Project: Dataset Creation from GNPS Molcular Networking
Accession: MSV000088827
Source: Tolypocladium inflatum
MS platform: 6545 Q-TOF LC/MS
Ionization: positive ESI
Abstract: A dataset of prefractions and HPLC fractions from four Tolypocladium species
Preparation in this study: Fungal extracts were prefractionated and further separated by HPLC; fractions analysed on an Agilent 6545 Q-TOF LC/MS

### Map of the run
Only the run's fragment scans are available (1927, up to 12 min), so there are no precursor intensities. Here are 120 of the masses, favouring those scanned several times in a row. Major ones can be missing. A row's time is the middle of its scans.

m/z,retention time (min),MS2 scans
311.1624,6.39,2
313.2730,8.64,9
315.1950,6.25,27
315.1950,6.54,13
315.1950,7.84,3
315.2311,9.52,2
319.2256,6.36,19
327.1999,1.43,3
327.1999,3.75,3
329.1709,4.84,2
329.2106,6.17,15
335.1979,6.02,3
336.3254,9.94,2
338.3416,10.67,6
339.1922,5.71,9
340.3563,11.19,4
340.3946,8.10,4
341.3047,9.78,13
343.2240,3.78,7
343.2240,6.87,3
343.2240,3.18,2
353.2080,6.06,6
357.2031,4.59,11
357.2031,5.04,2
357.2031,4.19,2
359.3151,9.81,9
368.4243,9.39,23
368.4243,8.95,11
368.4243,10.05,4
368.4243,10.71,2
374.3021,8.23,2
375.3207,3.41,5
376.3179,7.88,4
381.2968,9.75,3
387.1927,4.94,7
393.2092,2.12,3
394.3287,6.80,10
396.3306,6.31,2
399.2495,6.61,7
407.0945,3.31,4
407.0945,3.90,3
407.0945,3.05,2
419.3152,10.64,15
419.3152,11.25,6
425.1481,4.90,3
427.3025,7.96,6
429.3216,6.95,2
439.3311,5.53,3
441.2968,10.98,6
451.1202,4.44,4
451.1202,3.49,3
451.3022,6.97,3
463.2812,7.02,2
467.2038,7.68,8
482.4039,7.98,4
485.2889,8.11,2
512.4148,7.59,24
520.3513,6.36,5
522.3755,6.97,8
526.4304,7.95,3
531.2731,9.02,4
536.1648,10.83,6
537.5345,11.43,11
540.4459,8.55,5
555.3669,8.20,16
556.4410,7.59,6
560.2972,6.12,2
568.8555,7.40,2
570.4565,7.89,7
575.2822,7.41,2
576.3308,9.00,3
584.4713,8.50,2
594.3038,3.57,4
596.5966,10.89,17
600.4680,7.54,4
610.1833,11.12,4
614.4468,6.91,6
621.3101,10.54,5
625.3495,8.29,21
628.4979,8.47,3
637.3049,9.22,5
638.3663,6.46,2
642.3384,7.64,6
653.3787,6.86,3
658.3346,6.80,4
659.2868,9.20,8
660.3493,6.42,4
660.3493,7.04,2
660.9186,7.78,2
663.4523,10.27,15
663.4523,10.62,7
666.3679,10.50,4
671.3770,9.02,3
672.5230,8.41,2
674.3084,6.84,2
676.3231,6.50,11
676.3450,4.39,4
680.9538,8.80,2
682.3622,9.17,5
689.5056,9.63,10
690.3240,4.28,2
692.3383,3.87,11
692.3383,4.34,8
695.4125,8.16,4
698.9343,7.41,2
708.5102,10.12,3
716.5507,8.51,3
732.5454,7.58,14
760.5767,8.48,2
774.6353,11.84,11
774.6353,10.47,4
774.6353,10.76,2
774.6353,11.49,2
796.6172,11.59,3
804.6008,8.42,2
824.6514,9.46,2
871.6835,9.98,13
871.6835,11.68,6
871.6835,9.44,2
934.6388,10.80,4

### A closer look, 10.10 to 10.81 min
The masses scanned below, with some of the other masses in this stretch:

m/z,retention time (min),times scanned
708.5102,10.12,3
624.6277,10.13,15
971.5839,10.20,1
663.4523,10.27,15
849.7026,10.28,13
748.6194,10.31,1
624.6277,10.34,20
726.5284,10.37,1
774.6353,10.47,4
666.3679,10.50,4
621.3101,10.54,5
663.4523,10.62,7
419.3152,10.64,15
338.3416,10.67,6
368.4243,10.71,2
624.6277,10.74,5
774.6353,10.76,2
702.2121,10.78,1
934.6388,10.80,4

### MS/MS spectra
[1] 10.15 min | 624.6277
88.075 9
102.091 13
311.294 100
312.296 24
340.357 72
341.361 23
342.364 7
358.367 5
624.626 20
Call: C40H82NO3+; most likely C40H81NO3 as [M+H]+. No structure assigned. Confidence 0.96. Class: Fatty Acyls.
Peak assignments:
  m/z 624.626 precursor
  m/z 358.367 C22H48NO2+
  m/z 340.357 C22H46NO+
  m/z 311.294 C20H39O2+
  m/z 102.091 C5H12NO+
  m/z 88.075 C4H10NO+
Ranked candidates for C40H81NO3 [M+H]+:
  0.55 2-[2-hydroxyethyl(octadecyl)amino]ethyl octadecanoate, CCCCCCCCCCCCCCCCCCN(CCO)CCOC(=O)CCCCCCCCCCCCCCCCC
  0.45 not listed

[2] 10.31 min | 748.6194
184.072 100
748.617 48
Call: [M+H]+ of PC O-34:0, C42H86NO7P (rule-based lipid annotation).
Peak assignments:
  m/z 748.617 precursor
  m/z 184.072 C5H15NO4P+

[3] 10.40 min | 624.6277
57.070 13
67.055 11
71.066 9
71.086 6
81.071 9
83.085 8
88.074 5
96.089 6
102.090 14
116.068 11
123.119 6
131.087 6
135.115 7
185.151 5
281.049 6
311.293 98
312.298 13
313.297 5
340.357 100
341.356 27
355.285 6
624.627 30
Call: C40H82NO3+; most likely C40H81NO3 as [M+H]+. No structure assigned. Confidence 0.92. Class: Fatty Acyls.
Peak assignments:
  m/z 624.627 precursor
  m/z 340.357 C22H46NO+
  m/z 311.293 C20H39O2+
  m/z 83.085 C6H11+
  m/z 81.071 C6H9+
  m/z 71.086 C5H11+
  m/z 67.055 C5H7+
  m/z 57.070 C4H9+
Ranked candidates for C40H81NO3 [M+H]+:
  0.53 2-[2-hydroxyethyl(octadecyl)amino]ethyl octadecanoate, CCCCCCCCCCCCCCCCCCN(CCO)CCOC(=O)CCCCCCCCCCCCCCCCC
  0.47 not listed

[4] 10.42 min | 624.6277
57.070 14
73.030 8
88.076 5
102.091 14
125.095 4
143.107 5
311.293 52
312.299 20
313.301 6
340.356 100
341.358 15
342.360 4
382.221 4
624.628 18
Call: C40H82NO3+; most likely C40H81NO3 as [M+H]+. No structure assigned. Confidence 0.94. Class: Fatty Acyls.
Peak assignments:
  m/z 624.628 precursor
  m/z 340.356 C22H46NO+
  m/z 311.293 C20H39O2+
  m/z 143.107 C8H15O2+
  m/z 125.095 C8H13O+
  m/z 102.091 C5H12NO+
  m/z 88.076 C4H10NO+
  m/z 57.070 C4H9+
Ranked candidates for C40H81NO3 [M+H]+:
  0.54 2-[2-hydroxyethyl(octadecyl)amino]ethyl octadecanoate, CCCCCCCCCCCCCCCCCCN(CCO)CCOC(=O)CCCCCCCCCCCCCCCCC
  0.46 not listed

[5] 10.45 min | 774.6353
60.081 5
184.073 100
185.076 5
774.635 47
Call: [M+H]+ of PC O-36:1, C44H88NO7P (rule-based lipid annotation).
Peak assignments:
  m/z 774.635 precursor
  m/z 184.073 C5H15NO4P+
  m/z 60.081 C3H10N+

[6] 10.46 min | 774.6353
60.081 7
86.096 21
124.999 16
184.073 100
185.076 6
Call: [M+H]+ of PC O-36:1, C44H88NO7P (rule-based lipid annotation).
Peak assignments:
  m/z 184.073 C5H15NO4P+
  m/z 124.999 C2H6O4P+
  m/z 86.096 C5H12N+
  m/z 60.081 C3H10N+

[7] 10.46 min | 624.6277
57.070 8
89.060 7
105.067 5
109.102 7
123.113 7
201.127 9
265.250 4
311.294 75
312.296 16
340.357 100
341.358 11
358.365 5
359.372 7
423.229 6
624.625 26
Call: C40H82NO3+; most likely C40H81NO3 as [M+H]+. No structure assigned. Confidence 0.92. Class: Fatty Acyls.
Peak assignments:
  m/z 624.625 precursor
  m/z 340.357 C22H46NO+
  m/z 311.294 C20H39O2+
  m/z 109.102 C8H13+
  m/z 57.070 C4H9+
Ranked candidates for C40H81NO3 [M+H]+:
  0.53 2-[2-hydroxyethyl(octadecyl)amino]ethyl octadecanoate, CCCCCCCCCCCCCCCCCCN(CCO)CCOC(=O)CCCCCCCCCCCCCCCCC
  0.47 not listed

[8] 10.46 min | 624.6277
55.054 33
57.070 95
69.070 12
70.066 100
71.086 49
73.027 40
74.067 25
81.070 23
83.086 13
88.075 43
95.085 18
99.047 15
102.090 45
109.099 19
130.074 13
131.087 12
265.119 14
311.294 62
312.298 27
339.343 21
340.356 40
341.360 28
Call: The ion is C40H82NO3+. Confidence 0.99. Class: Fatty Acyls.
Peak assignments:
  m/z 340.356 C22H46NO+
  m/z 311.294 C20H39O2+
  m/z 102.090 C5H12NO+
  m/z 95.085 C7H11+
  m/z 88.075 C4H10NO+
  m/z 83.086 C6H11+
  m/z 81.070 C6H9+
  m/z 73.027 C3H5O2+
  m/z 71.086 C5H11+
  m/z 70.066 C4H8N+
  m/z 69.070 C5H9+
  m/z 57.070 C4H9+
  m/z 55.054 C4H7+
Ranked candidates for C40H81NO3 [M+H]+:
  0.46 2-[2-hydroxyethyl(octadecyl)amino]ethyl octadecanoate, CCCCCCCCCCCCCCCCCCN(CCO)CCOC(=O)CCCCCCCCCCCCCCCCC
  0.54 not listed

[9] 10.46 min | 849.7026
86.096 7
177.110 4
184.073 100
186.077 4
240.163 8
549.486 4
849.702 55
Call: The ion is C47H98N2O8P+. Confidence 0.98. Class: Glycerophospholipids.
Peak assignments:
  m/z 849.702 precursor
  m/z 184.073 C5H15NO4P+
  m/z 86.096 C5H12N+

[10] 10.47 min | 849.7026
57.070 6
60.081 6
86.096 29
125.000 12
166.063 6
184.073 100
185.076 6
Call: The ion is C47H98N2O8P+. Confidence 0.98. Class: Glycerophospholipids.
Peak assignments:
  m/z 184.073 C5H15NO4P+
  m/z 166.063 C5H13NO3P+
  m/z 125.000 C2H6O4P+
  m/z 86.096 C5H12N+
  m/z 60.081 C3H10N+
  m/z 57.070 C4H9+

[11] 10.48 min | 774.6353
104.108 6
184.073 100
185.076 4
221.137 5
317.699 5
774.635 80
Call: Lipid: PC O-36:1 (C44H88NO7P, [M+H]+).
Peak assignments:
  m/z 774.635 precursor
  m/z 184.073 C5H15NO4P+
  m/z 104.108 C5H14NO+

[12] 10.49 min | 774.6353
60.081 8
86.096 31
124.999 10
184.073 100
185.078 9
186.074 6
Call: Lipid: PC O-36:1 (C44H88NO7P, [M+H]+).
Peak assignments:
  m/z 184.073 C5H15NO4P+
  m/z 124.999 C2H6O4P+
  m/z 86.096 C5H12N+
  m/z 60.081 C3H10N+

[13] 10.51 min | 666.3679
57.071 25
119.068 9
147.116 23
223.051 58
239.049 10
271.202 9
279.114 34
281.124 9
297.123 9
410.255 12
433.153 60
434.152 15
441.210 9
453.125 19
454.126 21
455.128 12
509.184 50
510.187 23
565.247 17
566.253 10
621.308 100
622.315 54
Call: Precursor loses C2H7N to 621.308. Fragments with one fitting formula: 57.071 C4H9+.

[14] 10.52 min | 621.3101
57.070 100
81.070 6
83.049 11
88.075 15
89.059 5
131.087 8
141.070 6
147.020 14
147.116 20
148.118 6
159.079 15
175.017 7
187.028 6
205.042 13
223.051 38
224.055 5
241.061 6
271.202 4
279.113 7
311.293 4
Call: The ion is C33H51O7P2+. Confidence 0.94.
Peak assignments:
  m/z 311.293 C20H39O2+
  m/z 241.061 C11H14O4P+
  m/z 223.051 C11H12O3P+
  m/z 187.028 C4H13O4P2+
  m/z 159.079 C11H11O+
  m/z 147.116 C11H15+
  m/z 147.020 C5H8O3P+
  m/z 141.070 C11H9+
  m/z 83.049 C5H7O+
  m/z 81.070 C6H9+
  m/z 57.070 C4H9+

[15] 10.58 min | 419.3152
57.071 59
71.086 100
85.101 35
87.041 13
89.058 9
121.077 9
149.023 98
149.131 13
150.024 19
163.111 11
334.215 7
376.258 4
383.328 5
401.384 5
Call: Diisononyl phthalate, C26H42O4, [M+H]+, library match (level 2). SMILES CC(C)CCCCCCOC(=O)c1ccccc1C(=O)OCCCCCCC(C)C Isomers are not excluded. Class: Benzene and substituted derivatives.
Peak assignments:
  m/z 149.023 C8H5O3+
  m/z 85.101 C6H13+
  m/z 71.086 C5H11+
  m/z 57.071 C4H9+

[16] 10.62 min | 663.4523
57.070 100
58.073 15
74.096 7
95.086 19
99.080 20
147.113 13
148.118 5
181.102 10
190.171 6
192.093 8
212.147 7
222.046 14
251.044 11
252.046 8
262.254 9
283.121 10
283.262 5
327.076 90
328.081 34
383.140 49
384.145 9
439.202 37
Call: C42H64O4P+; most likely C42H63O4P as [M+H]+. No structure assigned. Confidence 0.93. Class: Organic phosphoric acids and derivatives.
Peak assignments:
  m/z 439.202 C26H32O4P+
  m/z 383.140 C22H24O4P+
  m/z 327.076 C18H16O4P+
  m/z 99.080 C6H11O+
  m/z 95.086 C7H11+
  m/z 57.070 C4H9+
Ranked candidates for C42H63O4P [M+H]+:
  0.27 Tris(2,4-di-tert-butylphenyl)phosphate, CC(C)(C)c1ccc(OP(=O)(Oc2ccc(C(C)(C)C)cc2C(C)(C)C)Oc2ccc(C(C)(C)C)cc2C(C)(C)C)c(C(C)(C)C)c1
  0.05 tris[2-(2,4,4-trimethylpentan-2-yl)phenyl] phosphate, CC(C)(C)CC(C)(C)c1ccccc1OP(=O)(Oc1ccccc1C(C)(C)CC(C)(C)C)Oc1ccccc1C(C)(C)CC(C)(C)C
  0.03 tris[4-(2,4,4-trimethylpentan-2-yl)phenyl] phosphate, CC(C)(C)CC(C)(C)c1ccc(OP(=O)(Oc2ccc(C(C)(C)CC(C)(C)C)cc2)Oc2ccc(C(C)(C)CC(C)(C)C)cc2)cc1
  0.65 not listed

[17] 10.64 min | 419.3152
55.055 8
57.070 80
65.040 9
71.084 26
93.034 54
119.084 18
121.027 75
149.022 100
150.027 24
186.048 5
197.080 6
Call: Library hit: Diisononyl phthalate; C26H42O4; [M+H]+; CC(C)CCCCCCOC(=O)c1ccccc1C(=O)OCCCCCCC(C)C. No standard was run, so an isomer is possible. Belongs to Benzenoids / Benzene and substituted derivatives.
Peak assignments:
  m/z 149.022 C8H5O3+
  m/z 121.027 C7H5O2+
  m/z 93.034 C6H5O+
  m/z 71.084 C5H11+
  m/z 65.040 C5H5+
  m/z 57.070 C4H9+

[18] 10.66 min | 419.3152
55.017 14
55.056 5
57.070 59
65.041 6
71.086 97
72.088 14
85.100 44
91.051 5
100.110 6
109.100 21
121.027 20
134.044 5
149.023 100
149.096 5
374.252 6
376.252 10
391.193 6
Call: Tentative: Diisononyl phthalate (C26H42O4, [M+H]+), CC(C)CCCCCCOC(=O)c1ccccc1C(=O)OCCCCCCC(C)C, or a close isomer. Compound class: Benzenoids > Benzene and substituted derivatives.
Peak assignments:
  m/z 149.023 C8H5O3+
  m/z 85.100 C6H13+
  m/z 71.086 C5H11+
  m/z 57.070 C4H9+

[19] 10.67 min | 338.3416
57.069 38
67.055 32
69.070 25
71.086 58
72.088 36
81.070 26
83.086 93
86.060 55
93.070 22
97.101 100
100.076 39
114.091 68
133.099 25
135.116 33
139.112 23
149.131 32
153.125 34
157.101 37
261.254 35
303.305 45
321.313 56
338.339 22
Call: C22H44NO+; most likely C22H43NO as [M+H]+. No structure assigned. Confidence 1.00.
Peak assignments:
  m/z 338.339 precursor
  m/z 321.313 C22H41O+
  m/z 303.305 C22H39+
  m/z 139.112 C9H15O+
  m/z 135.116 C10H15+
  m/z 114.091 C6H12NO+
  m/z 100.076 C5H10NO+
  m/z 97.101 C7H13+
  m/z 93.070 C7H9+
  m/z 86.060 C4H8NO+
  m/z 83.086 C6H11+
  m/z 81.070 C6H9+
  m/z 71.086 C5H11+
  m/z 69.070 C5H9+
  m/z 67.055 C5H7+
  m/z 57.069 C4H9+

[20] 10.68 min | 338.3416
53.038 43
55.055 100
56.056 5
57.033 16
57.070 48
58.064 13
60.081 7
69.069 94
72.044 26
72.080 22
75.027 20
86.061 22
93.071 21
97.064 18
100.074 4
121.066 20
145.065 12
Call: C22H44NO+; most likely C22H43NO as [M+H]+. No structure assigned. Confidence 0.74.
Peak assignments:
  m/z 97.064 C6H9O+
  m/z 86.061 C4H8NO+
  m/z 72.080 C4H10N+
  m/z 72.044 C3H6NO+
  m/z 69.069 C5H9+
  m/z 60.081 C3H10N+
  m/z 58.064 C3H8N+
  m/z 57.070 C4H9+
  m/z 57.033 C3H5O+
  m/z 55.055 C4H7+
  m/z 53.038 C4H5+

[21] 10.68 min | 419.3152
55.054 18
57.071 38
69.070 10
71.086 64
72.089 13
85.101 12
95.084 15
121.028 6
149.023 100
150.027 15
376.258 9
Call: C26H42O4, [M+H]+: Diisononyl phthalate or an isomer (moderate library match). C(CCCCOC(=O)c1ccccc1C(=O)OCCCCCCC(C)C)CC(C)C The spectrum does not separate it from Maxacalcitol (C=C1C(=CC=C2CCCC3(C)C2CCC3C(C)OCCC(C)(C)O)CC(O)CC1O). (Benzenoids > Benzene and substituted derivatives).
Peak assignments:
  m/z 149.023 C8H5O3+
  m/z 121.028 C7H5O2+
  m/z 85.101 C6H13+
  m/z 71.086 C5H11+
  m/z 57.071 C4H9+

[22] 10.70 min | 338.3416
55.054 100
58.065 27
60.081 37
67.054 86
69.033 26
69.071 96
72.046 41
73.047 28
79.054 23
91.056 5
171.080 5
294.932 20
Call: The ion is C22H44NO+. Confidence 0.97.
Peak assignments:
  m/z 79.054 C6H7+
  m/z 69.071 C5H9+
  m/z 69.033 C4H5O+
  m/z 67.054 C5H7+
  m/z 60.081 C3H10N+
  m/z 58.065 C3H8N+
  m/z 55.054 C4H7+
Ranked candidates for C22H44NO [M]+:
  0.13 CCCCCCCCC=CCCCCCCCC(=O)C[N+](C)(C)C (in silico)
  0.07 C=C(C)C(=O)CCCCCCCCCCCCCCC[N+](C)(C)C (in silico)
  0.04 trimethyl-[(Z)-4-oxononadec-12-enyl]azanium, CCCCCCC=CCCCCCCCC(=O)CCC[N+](C)(C)C
  0.76 not listed

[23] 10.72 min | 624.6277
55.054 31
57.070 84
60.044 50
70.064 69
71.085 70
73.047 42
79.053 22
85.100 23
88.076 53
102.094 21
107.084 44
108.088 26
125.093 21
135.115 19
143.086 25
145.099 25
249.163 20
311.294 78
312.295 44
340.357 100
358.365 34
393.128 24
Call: The ion is C40H82NO3+. Confidence 0.99. Class: Fatty Acyls.
Peak assignments:
  m/z 340.357 C22H46NO+
  m/z 311.294 C20H39O2+
  m/z 107.084 C8H11+
  m/z 88.076 C4H10NO+
  m/z 71.085 C5H11+
  m/z 70.064 C4H8N+
  m/z 60.044 C2H6NO+
  m/z 57.070 C4H9+
  m/z 55.054 C4H7+
Ranked candidates for C40H81NO3 [M+H]+:
  0.44 2-[2-hydroxyethyl(octadecyl)amino]ethyl octadecanoate, CCCCCCCCCCCCCCCCCCN(CCO)CCOC(=O)CCCCCCCCCCCCCCCCC
  0.56 not listed

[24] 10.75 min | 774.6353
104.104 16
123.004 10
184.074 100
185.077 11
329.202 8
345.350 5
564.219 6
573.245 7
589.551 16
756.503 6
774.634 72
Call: ether phosphatidylcholine; PC O-36:1; C44H88NO7P; [M+H]+.
Peak assignments:
  m/z 774.634 precursor
  m/z 589.551 C39H73O3+
  m/z 345.350 C25H45+
  m/z 184.074 C5H15NO4P+

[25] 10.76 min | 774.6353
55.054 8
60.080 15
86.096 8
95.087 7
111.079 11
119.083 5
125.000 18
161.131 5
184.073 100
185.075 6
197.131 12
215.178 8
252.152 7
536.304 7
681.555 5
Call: Lipid: PC O-36:1 (C44H88NO7P, [M+H]+).
Peak assignments:
  m/z 681.555 C41H78O5P+
  m/z 197.131 C8H22O3P+
  m/z 184.073 C5H15NO4P+
  m/z 161.131 C12H17+
  m/z 125.000 C2H6O4P+
  m/z 86.096 C5H12N+
  m/z 60.080 C3H10N+
  m/z 55.054 C4H7+

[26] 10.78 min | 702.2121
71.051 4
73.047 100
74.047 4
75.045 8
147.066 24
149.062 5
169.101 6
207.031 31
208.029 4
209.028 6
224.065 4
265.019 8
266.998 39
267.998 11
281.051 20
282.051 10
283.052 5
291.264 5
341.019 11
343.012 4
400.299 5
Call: Reads as siloxane background ion. Confidence 0.95.

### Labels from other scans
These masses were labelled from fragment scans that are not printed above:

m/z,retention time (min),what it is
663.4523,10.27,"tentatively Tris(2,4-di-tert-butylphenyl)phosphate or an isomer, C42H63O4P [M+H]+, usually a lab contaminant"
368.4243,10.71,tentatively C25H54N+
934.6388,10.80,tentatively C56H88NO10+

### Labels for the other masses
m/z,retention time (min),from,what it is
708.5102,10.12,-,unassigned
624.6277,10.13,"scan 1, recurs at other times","probably C40H81NO3 [M+H]+ (perhaps background, or a peak's tail)"
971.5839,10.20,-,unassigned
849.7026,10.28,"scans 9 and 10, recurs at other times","C47H98N2O8P+ (perhaps background, or a peak's tail)"
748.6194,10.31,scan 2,"PC O-34:0, C42H86NO7P [M+H]+"
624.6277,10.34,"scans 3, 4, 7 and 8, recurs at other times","probably C40H81NO3 [M+H]+ (perhaps background, or a peak's tail)"
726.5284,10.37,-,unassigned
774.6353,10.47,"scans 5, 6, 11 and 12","PC O-36:1, C44H88NO7P [M+H]+"
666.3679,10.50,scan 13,unassigned
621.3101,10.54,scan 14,C33H51O7P2+
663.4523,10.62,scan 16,probably C42H63O4P [M+H]+
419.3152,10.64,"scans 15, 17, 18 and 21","putatively Diisononyl phthalate or an isomer, C26H42O4 [M+H]+, usually a lab contaminant"
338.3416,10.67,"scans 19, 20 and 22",probably C22H43NO [M+H]+
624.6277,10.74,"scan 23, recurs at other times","C40H82NO3+ (perhaps background, or a peak's tail)"
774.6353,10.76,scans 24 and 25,"PC O-36:1, C44H88NO7P [M+H]+"
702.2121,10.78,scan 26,probably a siloxane background ion